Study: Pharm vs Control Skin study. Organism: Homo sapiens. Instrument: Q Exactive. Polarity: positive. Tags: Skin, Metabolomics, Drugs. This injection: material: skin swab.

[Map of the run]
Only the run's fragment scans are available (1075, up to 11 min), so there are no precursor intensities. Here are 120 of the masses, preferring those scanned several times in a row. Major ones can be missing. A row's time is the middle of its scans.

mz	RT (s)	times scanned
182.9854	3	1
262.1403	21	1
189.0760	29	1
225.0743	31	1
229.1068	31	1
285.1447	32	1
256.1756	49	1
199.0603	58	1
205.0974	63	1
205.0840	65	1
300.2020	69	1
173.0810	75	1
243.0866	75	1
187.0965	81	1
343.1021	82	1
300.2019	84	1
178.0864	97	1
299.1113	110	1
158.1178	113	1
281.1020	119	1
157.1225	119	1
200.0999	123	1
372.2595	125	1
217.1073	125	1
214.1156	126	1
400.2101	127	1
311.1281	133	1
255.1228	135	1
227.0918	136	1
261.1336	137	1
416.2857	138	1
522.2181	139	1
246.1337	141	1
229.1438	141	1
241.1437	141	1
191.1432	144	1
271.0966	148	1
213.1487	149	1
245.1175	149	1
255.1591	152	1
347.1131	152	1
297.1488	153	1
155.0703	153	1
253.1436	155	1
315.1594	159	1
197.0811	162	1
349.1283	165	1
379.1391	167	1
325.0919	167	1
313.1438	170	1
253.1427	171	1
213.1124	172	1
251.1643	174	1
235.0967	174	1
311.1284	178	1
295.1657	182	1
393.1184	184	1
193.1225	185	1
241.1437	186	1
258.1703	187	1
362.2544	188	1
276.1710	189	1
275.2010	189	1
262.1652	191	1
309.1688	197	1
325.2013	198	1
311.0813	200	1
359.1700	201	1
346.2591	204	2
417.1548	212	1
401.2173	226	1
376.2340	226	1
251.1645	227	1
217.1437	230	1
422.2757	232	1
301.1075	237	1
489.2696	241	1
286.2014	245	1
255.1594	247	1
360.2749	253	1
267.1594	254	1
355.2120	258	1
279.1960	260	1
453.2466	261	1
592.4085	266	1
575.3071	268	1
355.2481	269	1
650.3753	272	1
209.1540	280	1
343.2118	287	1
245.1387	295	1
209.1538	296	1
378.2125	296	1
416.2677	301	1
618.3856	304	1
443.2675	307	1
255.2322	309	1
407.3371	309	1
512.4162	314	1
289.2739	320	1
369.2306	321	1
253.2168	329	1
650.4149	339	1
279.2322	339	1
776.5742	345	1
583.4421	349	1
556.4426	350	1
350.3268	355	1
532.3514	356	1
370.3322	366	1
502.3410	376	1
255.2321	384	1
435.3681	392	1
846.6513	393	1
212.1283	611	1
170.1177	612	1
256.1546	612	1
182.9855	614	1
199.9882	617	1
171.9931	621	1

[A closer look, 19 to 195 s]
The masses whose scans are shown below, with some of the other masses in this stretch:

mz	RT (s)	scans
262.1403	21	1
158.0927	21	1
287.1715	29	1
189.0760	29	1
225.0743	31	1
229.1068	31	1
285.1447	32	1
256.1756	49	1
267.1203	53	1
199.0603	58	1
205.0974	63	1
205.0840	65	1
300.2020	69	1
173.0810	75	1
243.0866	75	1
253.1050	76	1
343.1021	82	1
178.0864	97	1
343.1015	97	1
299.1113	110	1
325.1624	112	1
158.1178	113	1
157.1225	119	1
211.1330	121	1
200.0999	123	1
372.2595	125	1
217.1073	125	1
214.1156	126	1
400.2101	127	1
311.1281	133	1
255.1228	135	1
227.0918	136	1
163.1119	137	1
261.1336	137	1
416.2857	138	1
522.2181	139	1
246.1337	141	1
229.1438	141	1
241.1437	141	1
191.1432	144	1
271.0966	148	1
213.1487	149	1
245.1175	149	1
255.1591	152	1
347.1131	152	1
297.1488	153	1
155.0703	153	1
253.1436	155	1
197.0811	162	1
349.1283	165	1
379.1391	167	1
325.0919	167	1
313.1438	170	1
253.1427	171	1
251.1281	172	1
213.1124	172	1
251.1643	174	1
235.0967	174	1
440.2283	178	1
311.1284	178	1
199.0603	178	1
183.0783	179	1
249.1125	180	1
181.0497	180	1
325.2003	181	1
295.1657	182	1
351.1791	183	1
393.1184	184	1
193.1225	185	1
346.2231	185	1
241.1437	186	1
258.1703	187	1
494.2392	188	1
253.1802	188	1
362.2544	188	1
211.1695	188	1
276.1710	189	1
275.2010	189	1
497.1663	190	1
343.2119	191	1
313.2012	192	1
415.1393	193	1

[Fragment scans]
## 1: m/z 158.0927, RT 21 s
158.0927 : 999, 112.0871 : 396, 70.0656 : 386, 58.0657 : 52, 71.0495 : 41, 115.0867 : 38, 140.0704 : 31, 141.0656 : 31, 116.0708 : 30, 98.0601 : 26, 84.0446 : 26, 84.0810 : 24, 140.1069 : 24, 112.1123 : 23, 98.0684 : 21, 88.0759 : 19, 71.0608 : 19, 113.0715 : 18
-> Ion C6H12N3O2+, likely [M+H]+ of C6H11N3O2; structure open. Class: Carboxylic acids and derivatives.
Ranked candidates for C6H11N3O2 [M+H]+:
2-amino-5-(cyanoamino)pentanoic acid, N#CNCCCC(N)C(=O)O, p=30%
NC1=NCCCC(C(=O)O)N1, p=23%
2-amino-2-(propyliminomethylimino)acetic acid, CCCN=CN=C(N)C(=O)O, p=4%
not listed, p=43%
Assigned peaks:
158.0927 = C6H12N3O2+ precursor
141.0656 = C6H9N2O2+ loss of NH3
116.0708 = C5H10NO2+ loss of CH2N2
115.0867 = C5H11N2O+ loss of HNCO
113.0715 = C5H9N2O+ loss of CH3NO
112.0871 = C5H10N3+ loss of CH2O2
98.0601 = C5H8NO+ loss of CH4N2O
88.0759 = C4H10NO+ loss of C2H2N2O
84.0810 = C5H10N+ loss of CH2N2O2
84.0446 = C4H6NO+ loss of C2H6N2O
71.0608 = C3H7N2+ loss of C3H5NO2
71.0495 = C4H7O+ loss of C2H5N3O
70.0656 = C4H8N+ loss of C2H4N2O2
58.0657 = C3H8N+

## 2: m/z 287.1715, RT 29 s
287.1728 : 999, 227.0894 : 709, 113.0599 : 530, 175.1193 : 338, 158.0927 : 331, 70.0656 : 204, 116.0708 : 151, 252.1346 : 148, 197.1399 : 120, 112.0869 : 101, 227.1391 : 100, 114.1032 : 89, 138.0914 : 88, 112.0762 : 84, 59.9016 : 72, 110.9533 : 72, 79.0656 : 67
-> Ion C12H23N4O4+, likely [M+H]+ of C12H22N4O4; structure open. Class: Carboxylic acids and derivatives.
Ranked candidates for C12H22N4O4 [M+H]+:
CC(=O)CCCC(=O)NC(CCCNC(=N)N)C(=O)O (in silico), p=12%
CC(=CC(=O)NC(CCCNC(=N)N)C(=O)O)CCO (in silico), p=5%
not listed, p=83%
Assigned peaks:
287.1728 = C12H23N4O4+ precursor
252.1346 = C12H18N3O3+ loss of H2O + NH3
227.1391 = C11H19N2O3+ loss of CH4N2O
227.0894 = C9H13N3O4+•
197.1399 = C9H17N4O+ loss of C3H6O3
175.1193 = C6H15N4O2+
158.0927 = C6H12N3O2+
138.0914 = C8H12NO+
116.0708 = C5H10NO2+
114.1032 = C5H12N3+
113.0599 = C6H9O2+
112.0869 = C5H10N3+
112.0762 = C6H10NO+
70.0656 = C4H8N+

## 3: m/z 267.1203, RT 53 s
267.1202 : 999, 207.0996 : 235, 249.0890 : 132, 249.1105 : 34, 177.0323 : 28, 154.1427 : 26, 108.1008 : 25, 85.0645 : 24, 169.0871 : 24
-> Ion C12H20NaO5+, likely [M+Na]+ of C12H20O5; structure open.
Assigned peaks:
267.1202 = C12H20NaO5+ precursor
249.1105 = C12H18NaO4+ loss of H2O
207.0996 = C10H16NaO3+ loss of C2H4O2
169.0871 = C9H13O3+ loss of C3H7NaO2
85.0645 = C5H9O+

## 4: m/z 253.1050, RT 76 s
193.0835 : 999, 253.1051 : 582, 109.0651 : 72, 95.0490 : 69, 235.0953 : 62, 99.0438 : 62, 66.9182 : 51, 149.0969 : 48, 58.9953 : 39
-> Ion C11H18NaO5+, likely [M+Na]+ of C11H18O5; structure open.
Assigned peaks:
253.1051 = C11H18NaO5+ precursor
235.0953 = C11H16NaO4+ loss of H2O
193.0835 = C9H14NaO3+ loss of C2H4O2
149.0969 = C10H13O+
109.0651 = C7H9O+
99.0438 = C5H7O2+
95.0490 = C6H7O+

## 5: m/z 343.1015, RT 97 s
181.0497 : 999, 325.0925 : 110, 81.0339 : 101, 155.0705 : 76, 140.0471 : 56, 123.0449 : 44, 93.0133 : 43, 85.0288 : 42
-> Composition C15H19O9+; not identified further. Class: Tannins.
Assigned peaks:
325.0925 = C15H17O8+ loss of H2O
181.0497 = C9H9O4+
155.0705 = C8H11O3+
123.0449 = C7H7O2+
85.0288 = C4H5O2+
81.0339 = C5H5O+

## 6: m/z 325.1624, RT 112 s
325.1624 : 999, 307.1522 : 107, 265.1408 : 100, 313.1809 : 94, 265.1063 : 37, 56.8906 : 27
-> Composition C15H26NaO6+; not identified further.
Assigned peaks:
325.1624 = C15H26NaO6+ precursor
307.1522 = C15H24NaO5+ loss of H2O
265.1408 = C13H22NaO4+ loss of C2H4O2

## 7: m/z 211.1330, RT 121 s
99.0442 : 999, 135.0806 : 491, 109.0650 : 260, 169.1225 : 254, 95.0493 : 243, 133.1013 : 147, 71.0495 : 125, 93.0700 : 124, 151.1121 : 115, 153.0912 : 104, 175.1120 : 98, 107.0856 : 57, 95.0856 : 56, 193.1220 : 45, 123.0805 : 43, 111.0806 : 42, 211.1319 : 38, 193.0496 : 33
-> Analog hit: 4-[(1S,2R,4S)-1,2,4-trihydroxy-2,6,6-trimethylcyclohexyl]but-3-en-2-one | CC(=O)C=CC1(O)C(C)(C)CC(O)CC1(C)O | [M+H-H2O]+ | delta -14.0157 | -CH2. Ion formula C12H19O3+. The scaffold is a hypothesis.
Assigned peaks:
211.1319 = C12H19O3+ precursor
193.1220 = C12H17O2+ loss of H2O
169.1225 = C10H17O2+ loss of C2H2O
153.0912 = C9H13O2+ loss of C3H6O
151.1121 = C10H15O+ loss of C2H4O2
135.0806 = C9H11O+ loss of C3H8O2
133.1013 = C10H13+ loss of C2H6O3
123.0805 = C8H11O+ loss of C4H8O2
109.0650 = C7H9O+
107.0856 = C8H11+
99.0442 = C5H7O2+
95.0856 = C7H11+
95.0493 = C6H7O+
93.0700 = C7H9+
71.0495 = C4H7O+

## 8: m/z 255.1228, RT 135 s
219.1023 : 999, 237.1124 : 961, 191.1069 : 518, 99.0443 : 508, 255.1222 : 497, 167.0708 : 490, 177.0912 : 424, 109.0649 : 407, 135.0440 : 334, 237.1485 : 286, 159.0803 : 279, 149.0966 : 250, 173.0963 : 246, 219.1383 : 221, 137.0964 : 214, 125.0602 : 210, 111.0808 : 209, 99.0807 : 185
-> Ion C13H19O5+, likely [M+H]+ of C13H18O5; structure open.
Assigned peaks:
255.1222 = C13H19O5+ precursor
237.1124 = C13H17O4+ loss of H2O
219.1023 = C13H15O3+ loss of 2 H2O
191.1069 = C12H15O2+ loss of CH2O2 + H2O
177.0912 = C11H13O2+ loss of C2H6O3
173.0963 = C12H13O+
167.0708 = C9H11O3+ loss of C4H8O2
159.0803 = C11H11O+
149.0966 = C10H13O+
137.0964 = C9H13O+
135.0440 = C8H7O2+
125.0602 = C7H9O2+
111.0808 = C7H11O+
109.0649 = C7H9O+
99.0807 = C6H11O+
99.0443 = C5H7O2+

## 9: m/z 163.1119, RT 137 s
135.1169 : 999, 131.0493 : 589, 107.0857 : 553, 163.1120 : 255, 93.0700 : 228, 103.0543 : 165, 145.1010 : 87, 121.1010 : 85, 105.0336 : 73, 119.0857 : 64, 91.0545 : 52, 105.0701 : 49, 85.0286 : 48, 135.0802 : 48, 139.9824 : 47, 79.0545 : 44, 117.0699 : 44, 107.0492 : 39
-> Composition C11H15O+; not identified further.
Assigned peaks:
163.1120 = C11H15O+ precursor
145.1010 = C11H13+ loss of H2O
135.1169 = C10H15+ loss of CO
135.0802 = C9H11O+ loss of C2H4
121.1010 = C9H13+ loss of C2H2O
119.0857 = C9H11+ loss of C2H4O
117.0699 = C9H9+ loss of C2H6O
107.0857 = C8H11+ loss of C3H4O
105.0701 = C8H9+ loss of C3H6O
105.0336 = C7H5O+ loss of C4H10
103.0543 = C8H7+ loss of C3H8O
93.0700 = C7H9+ loss of C4H6O
91.0545 = C7H7+ loss of C4H8O
79.0545 = C6H7+ loss of C5H8O

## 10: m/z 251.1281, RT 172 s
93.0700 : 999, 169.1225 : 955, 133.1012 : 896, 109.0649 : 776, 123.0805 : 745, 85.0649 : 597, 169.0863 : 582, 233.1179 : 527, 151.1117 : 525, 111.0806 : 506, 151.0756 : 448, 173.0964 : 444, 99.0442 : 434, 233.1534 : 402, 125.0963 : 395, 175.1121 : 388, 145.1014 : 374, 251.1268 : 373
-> Composition C14H19O4+; not identified further.
Assigned peaks:
251.1268 = C14H19O4+ precursor
233.1179 = C14H17O3+ loss of H2O
175.1121 = C12H15O+ loss of C2H4O3
173.0964 = C12H13O+ loss of C2H6O3
169.1225 = C10H17O2+ loss of C4H2O2
169.0863 = C9H13O3+ loss of C5H6O
151.1117 = C10H15O+
151.0756 = C9H11O2+
145.1014 = C11H13+
133.1012 = C10H13+
125.0963 = C8H13O+
123.0805 = C8H11O+
111.0806 = C7H11O+
109.0649 = C7H9O+
99.0442 = C5H7O2+
93.0700 = C7H9+
85.0649 = C5H9O+

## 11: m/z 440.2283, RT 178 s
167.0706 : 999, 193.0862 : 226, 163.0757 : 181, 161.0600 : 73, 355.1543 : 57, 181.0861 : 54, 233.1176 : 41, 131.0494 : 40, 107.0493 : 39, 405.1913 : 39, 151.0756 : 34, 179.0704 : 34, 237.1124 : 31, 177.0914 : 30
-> [M+NH4]+ of C22H30O8; best candidate, uncertain: 5,5'-Dimethoxysecoisolariciresinol, COc1cc(CC(CO)C(CO)Cc2cc(OC)c(O)c(OC)c2)cc(OC)c1O. Class: Dibenzylbutane lignans.
Ranked candidates for C22H30O8 [M+NH4]+:
5,5'-Dimethoxysecoisolariciresinol, COc1cc(CC(CO)C(CO)Cc2cc(OC)c(O)c(OC)c2)cc(OC)c1O, p=54%
not listed, p=46%
Assigned peaks:
355.1543 = C21H23O5+
233.1176 = C14H17O3+
193.0862 = C11H13O3+
181.0861 = C10H13O3+
167.0706 = C9H11O3+
163.0757 = C10H11O2+
161.0600 = C10H9O2+
131.0494 = C9H7O+

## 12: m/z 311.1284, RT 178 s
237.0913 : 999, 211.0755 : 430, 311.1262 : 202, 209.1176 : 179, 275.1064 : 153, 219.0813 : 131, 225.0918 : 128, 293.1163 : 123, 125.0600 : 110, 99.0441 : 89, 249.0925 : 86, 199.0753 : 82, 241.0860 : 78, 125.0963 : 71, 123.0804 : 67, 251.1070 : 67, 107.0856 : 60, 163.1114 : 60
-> Composition C19H19O4+; not identified further. A better scan would help confirm this.
Assigned peaks:
311.1262 = C19H19O4+ precursor
275.1064 = C19H15O2+ loss of 2 H2O
251.1070 = C17H15O2+ loss of C2H4O2
241.0860 = C15H13O3+ loss of C4H6O
237.0913 = C16H13O2+ loss of C3H6O2
225.0918 = C15H13O2+ loss of C4H6O2
219.0813 = C16H11O+ loss of C3H8O3
211.0755 = C14H11O2+
199.0753 = C13H11O2+
163.1114 = C11H15O+
125.0963 = C8H13O+
125.0600 = C7H9O2+
123.0804 = C8H11O+
107.0856 = C8H11+
99.0441 = C5H7O2+

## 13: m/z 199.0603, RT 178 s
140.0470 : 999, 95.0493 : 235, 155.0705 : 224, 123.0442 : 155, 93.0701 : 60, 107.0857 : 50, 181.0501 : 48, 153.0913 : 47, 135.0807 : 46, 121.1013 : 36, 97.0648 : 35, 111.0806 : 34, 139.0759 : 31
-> Tentative: Syringic acid (C9H10O5, [M+H]+), COc1cc(C(=O)O)cc(OC)c1O, or a close isomer. Class: Benzenoids / Benzene and substituted derivatives.
Assigned peaks:
181.0501 = C9H9O4+ loss of H2O
155.0705 = C8H11O3+ loss of CO2
140.0470 = C7H8O3+•
123.0442 = C7H7O2+ loss of C2H4O3
95.0493 = C6H7O+

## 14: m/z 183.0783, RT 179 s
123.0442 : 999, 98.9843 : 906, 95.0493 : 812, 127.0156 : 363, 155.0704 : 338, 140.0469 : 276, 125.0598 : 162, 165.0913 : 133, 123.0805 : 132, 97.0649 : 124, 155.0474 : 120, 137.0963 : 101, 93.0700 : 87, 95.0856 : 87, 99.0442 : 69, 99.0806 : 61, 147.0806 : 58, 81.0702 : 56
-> Composition C6H16O4P+; not identified further.
Assigned peaks:
155.0474 = C4H12O4P+ loss of C2H4
127.0156 = C2H8O4P+ loss of C4H8
99.0806 = C6H11O+
98.9843 = H4O4P+ loss of C6H12
97.0649 = C6H9O+
95.0493 = C6H7O+
81.0702 = C6H9+

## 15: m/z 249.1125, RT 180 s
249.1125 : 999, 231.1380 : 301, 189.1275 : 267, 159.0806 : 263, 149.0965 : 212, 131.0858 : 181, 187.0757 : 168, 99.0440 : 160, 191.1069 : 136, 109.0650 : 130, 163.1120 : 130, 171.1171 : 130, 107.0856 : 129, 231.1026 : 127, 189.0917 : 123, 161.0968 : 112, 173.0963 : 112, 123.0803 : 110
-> Composition C14H17O4+; not identified further.
Assigned peaks:
249.1125 = C14H17O4+ precursor
231.1026 = C14H15O3+ loss of H2O
191.1069 = C12H15O2+ loss of C2H2O2
189.0917 = C12H13O2+ loss of C2H4O2
187.0757 = C12H11O2+ loss of C2H6O2
173.0963 = C12H13O+ loss of C2H4O3
171.1171 = C13H15+ loss of CH2O4
163.1120 = C11H15O+ loss of C3H2O3
161.0968 = C11H13O+ loss of C3H4O3
159.0806 = C11H11O+ loss of C3H6O3
149.0965 = C10H13O+
131.0858 = C10H11+
123.0803 = C8H11O+
109.0650 = C7H9O+
107.0856 = C8H11+
99.0440 = C5H7O2+

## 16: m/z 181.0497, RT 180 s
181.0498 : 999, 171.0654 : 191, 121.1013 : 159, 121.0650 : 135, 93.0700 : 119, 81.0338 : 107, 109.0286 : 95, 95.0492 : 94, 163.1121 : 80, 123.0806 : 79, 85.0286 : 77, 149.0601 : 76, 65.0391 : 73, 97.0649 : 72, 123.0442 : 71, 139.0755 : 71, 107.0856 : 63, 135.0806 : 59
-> Elutes with scan 13, and together they fit one molecule, C9H10O5, as [M+H]+ there and [M+H-H2O]+ here. The ion is then C9H9O4+.
Assigned peaks:
181.0498 = C9H9O4+ precursor
123.0442 = C7H7O2+ loss of C2H2O2
109.0286 = C6H5O2+ loss of C3H4O2
97.0649 = C6H9O+ loss of C3O3
95.0492 = C6H7O+ loss of C3H2O3
93.0700 = C7H9+ loss of C2O4
85.0286 = C4H5O2+ loss of C5H4O2
81.0338 = C5H5O+
65.0391 = C5H5+

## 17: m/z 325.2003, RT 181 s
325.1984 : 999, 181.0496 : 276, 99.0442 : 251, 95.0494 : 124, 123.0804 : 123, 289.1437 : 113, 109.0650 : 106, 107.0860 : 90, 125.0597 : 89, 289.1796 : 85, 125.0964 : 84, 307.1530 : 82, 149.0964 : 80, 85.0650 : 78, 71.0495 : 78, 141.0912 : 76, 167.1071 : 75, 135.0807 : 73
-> Precursor loses 2 H2O to 289.1796. Candidate ion formulas, none certain: C18H29O5+ 0.82. Under C18H29O5+: assigned ions: 289.1796 C18H25O3+, 181.0496 C9H9O4+, 167.1071 C10H15O2+, 149.0964 C10H13O+, 141.0912 C8H13O2+, 135.0807 C9H11O+, 125.0964 C8H13O+, 125.0597 C7H9O2+, 123.0804 C8H11O+, 109.0650 C7H9O+, 107.0860 C8H11+, 99.0442 C5H7O2+, 95.0494 C6H7O+, 85.0650 C5H9O+, 71.0495 C4H7O+. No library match.

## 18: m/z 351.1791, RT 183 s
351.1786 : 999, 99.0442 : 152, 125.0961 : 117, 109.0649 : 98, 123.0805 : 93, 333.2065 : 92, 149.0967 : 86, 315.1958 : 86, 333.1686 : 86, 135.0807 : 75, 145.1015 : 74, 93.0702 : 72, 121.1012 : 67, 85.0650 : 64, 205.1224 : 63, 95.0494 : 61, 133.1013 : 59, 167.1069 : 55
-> Ion formula probably C17H28NaO6+. A better scan would help confirm this.
Assigned peaks:
351.1786 = C17H28NaO6+ precursor
333.1686 = C17H26NaO5+ loss of H2O
205.1224 = C13H17O2+
167.1069 = C10H15O2+
149.0967 = C10H13O+
145.1015 = C11H13+
135.0807 = C9H11O+
133.1013 = C10H13+
125.0961 = C8H13O+
123.0805 = C8H11O+
121.1012 = C9H13+
109.0649 = C7H9O+
99.0442 = C5H7O2+
95.0494 = C6H7O+
93.0702 = C7H9+
85.0650 = C5H9O+

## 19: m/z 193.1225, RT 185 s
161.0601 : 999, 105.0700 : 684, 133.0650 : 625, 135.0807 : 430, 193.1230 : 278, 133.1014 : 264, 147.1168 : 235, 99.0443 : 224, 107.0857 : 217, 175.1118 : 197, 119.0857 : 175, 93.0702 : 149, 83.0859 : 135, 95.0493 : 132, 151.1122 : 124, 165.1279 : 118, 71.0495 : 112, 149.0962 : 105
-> Composition C12H17O2+; not identified further.
Assigned peaks:
193.1230 = C12H17O2+ precursor
175.1118 = C12H15O+ loss of H2O
165.1279 = C11H17O+ loss of CO
151.1122 = C10H15O+ loss of C2H2O
149.0962 = C10H13O+ loss of C2H4O
147.1168 = C11H15+ loss of CH2O2
135.0807 = C9H11O+ loss of C3H6O
133.1014 = C10H13+ loss of C2H4O2
133.0650 = C9H9O+ loss of C3H8O
119.0857 = C9H11+ loss of C3H6O2
107.0857 = C8H11+ loss of C4H6O2
105.0700 = C8H9+ loss of C4H8O2
99.0443 = C5H7O2+ loss of C7H10
95.0493 = C6H7O+ loss of C6H10O
93.0702 = C7H9+
83.0859 = C6H11+
71.0495 = C4H7O+

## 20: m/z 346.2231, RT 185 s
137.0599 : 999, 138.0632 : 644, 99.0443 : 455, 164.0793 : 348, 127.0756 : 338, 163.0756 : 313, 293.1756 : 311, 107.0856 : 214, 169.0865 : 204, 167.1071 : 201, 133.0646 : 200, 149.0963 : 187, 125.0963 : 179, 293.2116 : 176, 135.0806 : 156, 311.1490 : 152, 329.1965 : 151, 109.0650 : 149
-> Ion C17H32NO6+, likely [M+NH4]+ of C17H28O6; structure open. A better scan would help confirm this.
Assigned peaks:
329.1965 = C17H29O6+ loss of NH3
293.1756 = C17H25O4+ loss of 2 H2O + NH3
169.0865 = C9H13O3+
167.1071 = C10H15O2+
163.0756 = C10H11O2+
149.0963 = C10H13O+
137.0599 = C8H9O2+
135.0806 = C9H11O+
133.0646 = C9H9O+
127.0756 = C7H11O2+
125.0963 = C8H13O+
109.0650 = C7H9O+
107.0856 = C8H11+
99.0443 = C5H7O2+

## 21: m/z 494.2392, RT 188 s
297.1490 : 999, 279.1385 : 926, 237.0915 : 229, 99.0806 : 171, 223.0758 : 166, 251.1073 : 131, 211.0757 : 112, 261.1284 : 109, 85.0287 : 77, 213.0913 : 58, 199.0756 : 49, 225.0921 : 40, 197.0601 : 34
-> Tentatively OCC1OC(OC2CCc3ccc(O)c(c3)-c3cc(ccc3O)CCC(O)C2)C(O)C(O)C1O or a related isomer (C25H32O9, [M+NH4]+).
Ranked candidates for C25H32O9 [M+NH4]+:
OCC1OC(OC2CCc3ccc(O)c(c3)-c3cc(ccc3O)CCC(O)C2)C(O)C(O)C1O, p=26%
not listed, p=74%
Assigned peaks:
297.1490 = C19H21O3+
261.1284 = C19H17O+
251.1073 = C17H15O2+
237.0915 = C16H13O2+
223.0758 = C15H11O2+
213.0913 = C14H13O2+
211.0757 = C14H11O2+
199.0756 = C13H11O2+
99.0806 = C6H11O+
85.0287 = C4H5O2+

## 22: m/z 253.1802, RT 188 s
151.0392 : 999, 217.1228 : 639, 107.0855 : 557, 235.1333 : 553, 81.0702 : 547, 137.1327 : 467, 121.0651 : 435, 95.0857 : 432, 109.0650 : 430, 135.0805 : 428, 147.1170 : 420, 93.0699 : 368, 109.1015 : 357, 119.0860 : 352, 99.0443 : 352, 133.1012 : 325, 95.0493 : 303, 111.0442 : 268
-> Ion C15H25O3+, likely [M+H]+ of C15H24O3; structure open.
Assigned peaks:
147.1170 = C11H15+
137.1327 = C10H17+
135.0805 = C9H11O+
133.1012 = C10H13+
121.0651 = C8H9O+
119.0860 = C9H11+
111.0442 = C6H7O2+
109.1015 = C8H13+
109.0650 = C7H9O+
107.0855 = C8H11+
99.0443 = C5H7O2+
95.0857 = C7H11+
95.0493 = C6H7O+
93.0699 = C7H9+
81.0702 = C6H9+

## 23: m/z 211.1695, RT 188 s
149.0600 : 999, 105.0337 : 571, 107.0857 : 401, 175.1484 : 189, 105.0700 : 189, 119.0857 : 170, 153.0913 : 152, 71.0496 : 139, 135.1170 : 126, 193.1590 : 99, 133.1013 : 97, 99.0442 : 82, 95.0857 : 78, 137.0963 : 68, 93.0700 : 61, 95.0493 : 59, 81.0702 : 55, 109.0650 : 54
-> Ion C13H23O2+, likely [M+H]+ of C13H22O2; structure open.

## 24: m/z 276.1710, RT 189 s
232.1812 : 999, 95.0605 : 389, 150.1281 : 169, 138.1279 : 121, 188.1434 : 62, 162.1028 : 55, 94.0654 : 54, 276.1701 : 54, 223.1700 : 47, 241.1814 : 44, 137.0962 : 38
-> Ion formula probably C15H22N3O2+.
Assigned peaks:
276.1701 = C15H22N3O2+ precursor
232.1812 = C14H22N3+ loss of CO2
188.1434 = C13H18N+ loss of C2H4N2O2
162.1028 = C9H12N3+
150.1281 = C10H16N+
138.1279 = C9H16N+
95.0605 = C5H7N2+
94.0654 = C6H8N+

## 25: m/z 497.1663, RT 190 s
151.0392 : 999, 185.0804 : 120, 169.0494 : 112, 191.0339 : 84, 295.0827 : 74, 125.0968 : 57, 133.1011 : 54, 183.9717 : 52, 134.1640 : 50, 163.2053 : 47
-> Tentatively COc1cc(C(=O)OCC2OC(Oc3cc(OC)c(OC)c(OC)c3)C(O)C(O)C2O)ccc1O or a related isomer (C23H28O12, [M+H]+). Class: Tannins.
Assigned peaks:
191.0339 = C10H7O4+
185.0804 = C9H13O4+
169.0494 = C8H9O4+
151.0392 = C8H7O3+
133.1011 = C10H13+
125.0968 = C8H13O+

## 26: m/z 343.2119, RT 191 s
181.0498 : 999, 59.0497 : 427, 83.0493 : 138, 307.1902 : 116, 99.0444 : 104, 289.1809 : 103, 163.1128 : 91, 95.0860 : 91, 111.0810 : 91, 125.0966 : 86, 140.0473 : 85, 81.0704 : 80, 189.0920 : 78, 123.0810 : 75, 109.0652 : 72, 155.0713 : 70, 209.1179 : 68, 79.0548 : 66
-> Ion C18H31O6+, likely [M+H]+ of C18H30O6; structure open.
Assigned peaks:
307.1902 = C18H27O4+ loss of 2 H2O
289.1809 = C18H25O3+ loss of 3 H2O
209.1179 = C12H17O3+
181.0498 = C9H9O4+
163.1128 = C11H15O+
155.0713 = C8H11O3+
125.0966 = C8H13O+
123.0810 = C8H11O+
111.0810 = C7H11O+
109.0652 = C7H9O+
99.0444 = C5H7O2+
95.0860 = C7H11+
83.0493 = C5H7O+
81.0704 = C6H9+
79.0548 = C6H7+
59.0497 = C3H7O+

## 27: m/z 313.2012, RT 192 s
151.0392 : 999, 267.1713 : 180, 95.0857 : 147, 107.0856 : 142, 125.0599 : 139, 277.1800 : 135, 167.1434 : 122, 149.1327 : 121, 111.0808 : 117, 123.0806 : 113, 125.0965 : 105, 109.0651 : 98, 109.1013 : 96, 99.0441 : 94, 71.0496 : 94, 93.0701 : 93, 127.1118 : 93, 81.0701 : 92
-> Ion formula probably C17H29O5+.
Assigned peaks:
277.1800 = C17H25O3+ loss of 2 H2O
167.1434 = C11H19O+
151.0392 = C8H7O3+
149.1327 = C11H17+
127.1118 = C8H15O+
125.0965 = C8H13O+
125.0599 = C7H9O2+
123.0806 = C8H11O+
111.0808 = C7H11O+
109.1013 = C8H13+
109.0651 = C7H9O+
107.0856 = C8H11+
99.0441 = C5H7O2+
95.0857 = C7H11+
93.0701 = C7H9+
81.0701 = C6H9+
71.0496 = C4H7O+

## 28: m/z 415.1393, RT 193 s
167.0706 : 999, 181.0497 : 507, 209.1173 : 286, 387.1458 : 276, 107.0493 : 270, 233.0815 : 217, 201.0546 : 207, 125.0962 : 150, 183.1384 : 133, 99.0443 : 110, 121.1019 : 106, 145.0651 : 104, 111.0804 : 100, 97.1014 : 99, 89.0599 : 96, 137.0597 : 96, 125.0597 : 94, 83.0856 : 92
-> Ion C22H23O8+, likely [M+H]+ of C22H22O8; structure open.
Ranked candidates for C22H22O8 [M+H]+:
COc1cc(C=C(C=O)C(C=O)=Cc2cc(OC)c(O)c(OC)c2)cc(OC)c1O, p=35%
not listed, p=65%
Assigned peaks:
233.0815 = C13H13O4+
209.1173 = C12H17O3+
201.0546 = C12H9O3+
181.0497 = C9H9O4+
167.0706 = C9H11O3+
145.0651 = C10H9O+
137.0597 = C8H9O2+
125.0962 = C8H13O+
125.0597 = C7H9O2+
121.1019 = C9H13+
111.0804 = C7H11O+
107.0493 = C7H7O+
99.0443 = C5H7O2+
97.1014 = C7H13+
89.0599 = C4H9O2+
83.0856 = C6H11+

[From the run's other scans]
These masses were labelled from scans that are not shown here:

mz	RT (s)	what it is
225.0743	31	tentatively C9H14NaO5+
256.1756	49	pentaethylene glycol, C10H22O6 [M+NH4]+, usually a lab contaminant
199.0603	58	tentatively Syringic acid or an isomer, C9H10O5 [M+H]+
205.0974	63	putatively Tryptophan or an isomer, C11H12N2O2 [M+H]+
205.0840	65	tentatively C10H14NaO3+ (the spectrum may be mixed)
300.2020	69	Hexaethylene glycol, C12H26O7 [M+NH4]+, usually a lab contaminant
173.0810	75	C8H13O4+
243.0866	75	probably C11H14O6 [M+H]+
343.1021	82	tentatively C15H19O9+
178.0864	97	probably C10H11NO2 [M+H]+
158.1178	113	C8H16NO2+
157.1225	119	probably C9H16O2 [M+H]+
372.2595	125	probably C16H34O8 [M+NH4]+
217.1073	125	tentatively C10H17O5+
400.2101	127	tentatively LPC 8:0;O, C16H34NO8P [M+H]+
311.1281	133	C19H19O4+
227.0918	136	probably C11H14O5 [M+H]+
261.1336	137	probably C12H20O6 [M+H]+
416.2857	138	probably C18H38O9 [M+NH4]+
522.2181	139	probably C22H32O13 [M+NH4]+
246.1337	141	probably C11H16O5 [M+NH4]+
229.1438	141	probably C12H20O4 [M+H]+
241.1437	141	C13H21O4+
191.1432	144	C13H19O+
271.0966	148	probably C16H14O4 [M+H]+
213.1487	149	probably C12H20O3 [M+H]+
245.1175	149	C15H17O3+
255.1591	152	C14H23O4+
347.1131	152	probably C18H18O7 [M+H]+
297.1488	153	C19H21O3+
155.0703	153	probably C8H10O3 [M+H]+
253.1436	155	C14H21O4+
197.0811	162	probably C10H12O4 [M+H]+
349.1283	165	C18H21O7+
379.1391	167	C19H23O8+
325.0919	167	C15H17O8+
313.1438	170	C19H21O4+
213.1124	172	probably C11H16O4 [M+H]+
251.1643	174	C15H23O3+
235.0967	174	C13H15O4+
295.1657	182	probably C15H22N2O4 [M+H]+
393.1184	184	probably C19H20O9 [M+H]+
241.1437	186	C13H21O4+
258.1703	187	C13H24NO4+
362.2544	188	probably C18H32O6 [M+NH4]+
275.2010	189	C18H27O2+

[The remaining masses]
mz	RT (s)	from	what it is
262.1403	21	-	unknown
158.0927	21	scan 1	probably C6H11N3O2 [M+H]+
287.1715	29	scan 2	probably C12H22N4O4 [M+H]+
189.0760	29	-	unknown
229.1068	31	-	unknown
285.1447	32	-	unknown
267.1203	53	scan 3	probably C12H20O5 [M+Na]+
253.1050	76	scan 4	probably C11H18O5 [M+Na]+
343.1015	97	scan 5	C15H19O9+
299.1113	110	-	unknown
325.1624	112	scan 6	C15H26NaO6+
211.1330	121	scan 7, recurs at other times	C12H19O3+ (perhaps background, or a peak's tail)
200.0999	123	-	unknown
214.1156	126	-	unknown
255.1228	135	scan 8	probably C13H18O5 [M+H]+
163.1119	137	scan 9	C11H15O+
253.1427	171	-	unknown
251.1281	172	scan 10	C14H19O4+
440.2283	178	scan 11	tentatively 5,5'-Dimethoxysecoisolariciresinol, C22H30O8 [M+NH4]+
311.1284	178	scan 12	probably C19H19O4+
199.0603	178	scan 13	tentatively Syringic acid or an isomer, C9H10O5 [M+H]+
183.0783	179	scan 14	C6H16O4P+
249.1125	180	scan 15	C14H17O4+
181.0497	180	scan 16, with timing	probably [M+H-H2O]+ of the molecule that gives 199.0603 (tentatively Syringic acid or an isomer)
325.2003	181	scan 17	unknown
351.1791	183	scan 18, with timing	probably [M+Na]+ of the molecule that gives 346.2231 (C17H28O6)
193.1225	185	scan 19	C12H17O2+
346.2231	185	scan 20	probably C17H28O6 [M+NH4]+
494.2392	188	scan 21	tentatively OCC1OC(OC2CCc3ccc(O)c(c3)-c3cc(ccc3O)CCC(O)C2)C(O)C(O)C1O or an isomer, C25H32O9 [M+NH4]+
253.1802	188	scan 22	probably C15H24O3 [M+H]+
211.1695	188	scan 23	probably C13H22O2 [M+H]+
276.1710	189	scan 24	tentatively C15H22N3O2+
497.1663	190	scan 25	tentatively COc1cc(C(=O)OCC2OC(Oc3cc(OC)c(OC)c(OC)c3)C(O)C(O)C2O)ccc1O or an isomer, C23H28O12 [M+H]+
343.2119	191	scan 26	probably C18H30O6 [M+H]+
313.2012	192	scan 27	tentatively C17H29O5+
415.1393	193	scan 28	probably C22H22O8 [M+H]+

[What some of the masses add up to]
- At 178 s, 2 masses probably come from one molecule, tentatively Syringic acid or an isomer (C9H10O5): 199.0603 [M+H]+ and 181.0497 [M+H-H2O]+.
- At 185 s, 2 masses probably come from one molecule, C17H28O6: 346.2231 [M+NH4]+ and 351.1791 [M+Na]+.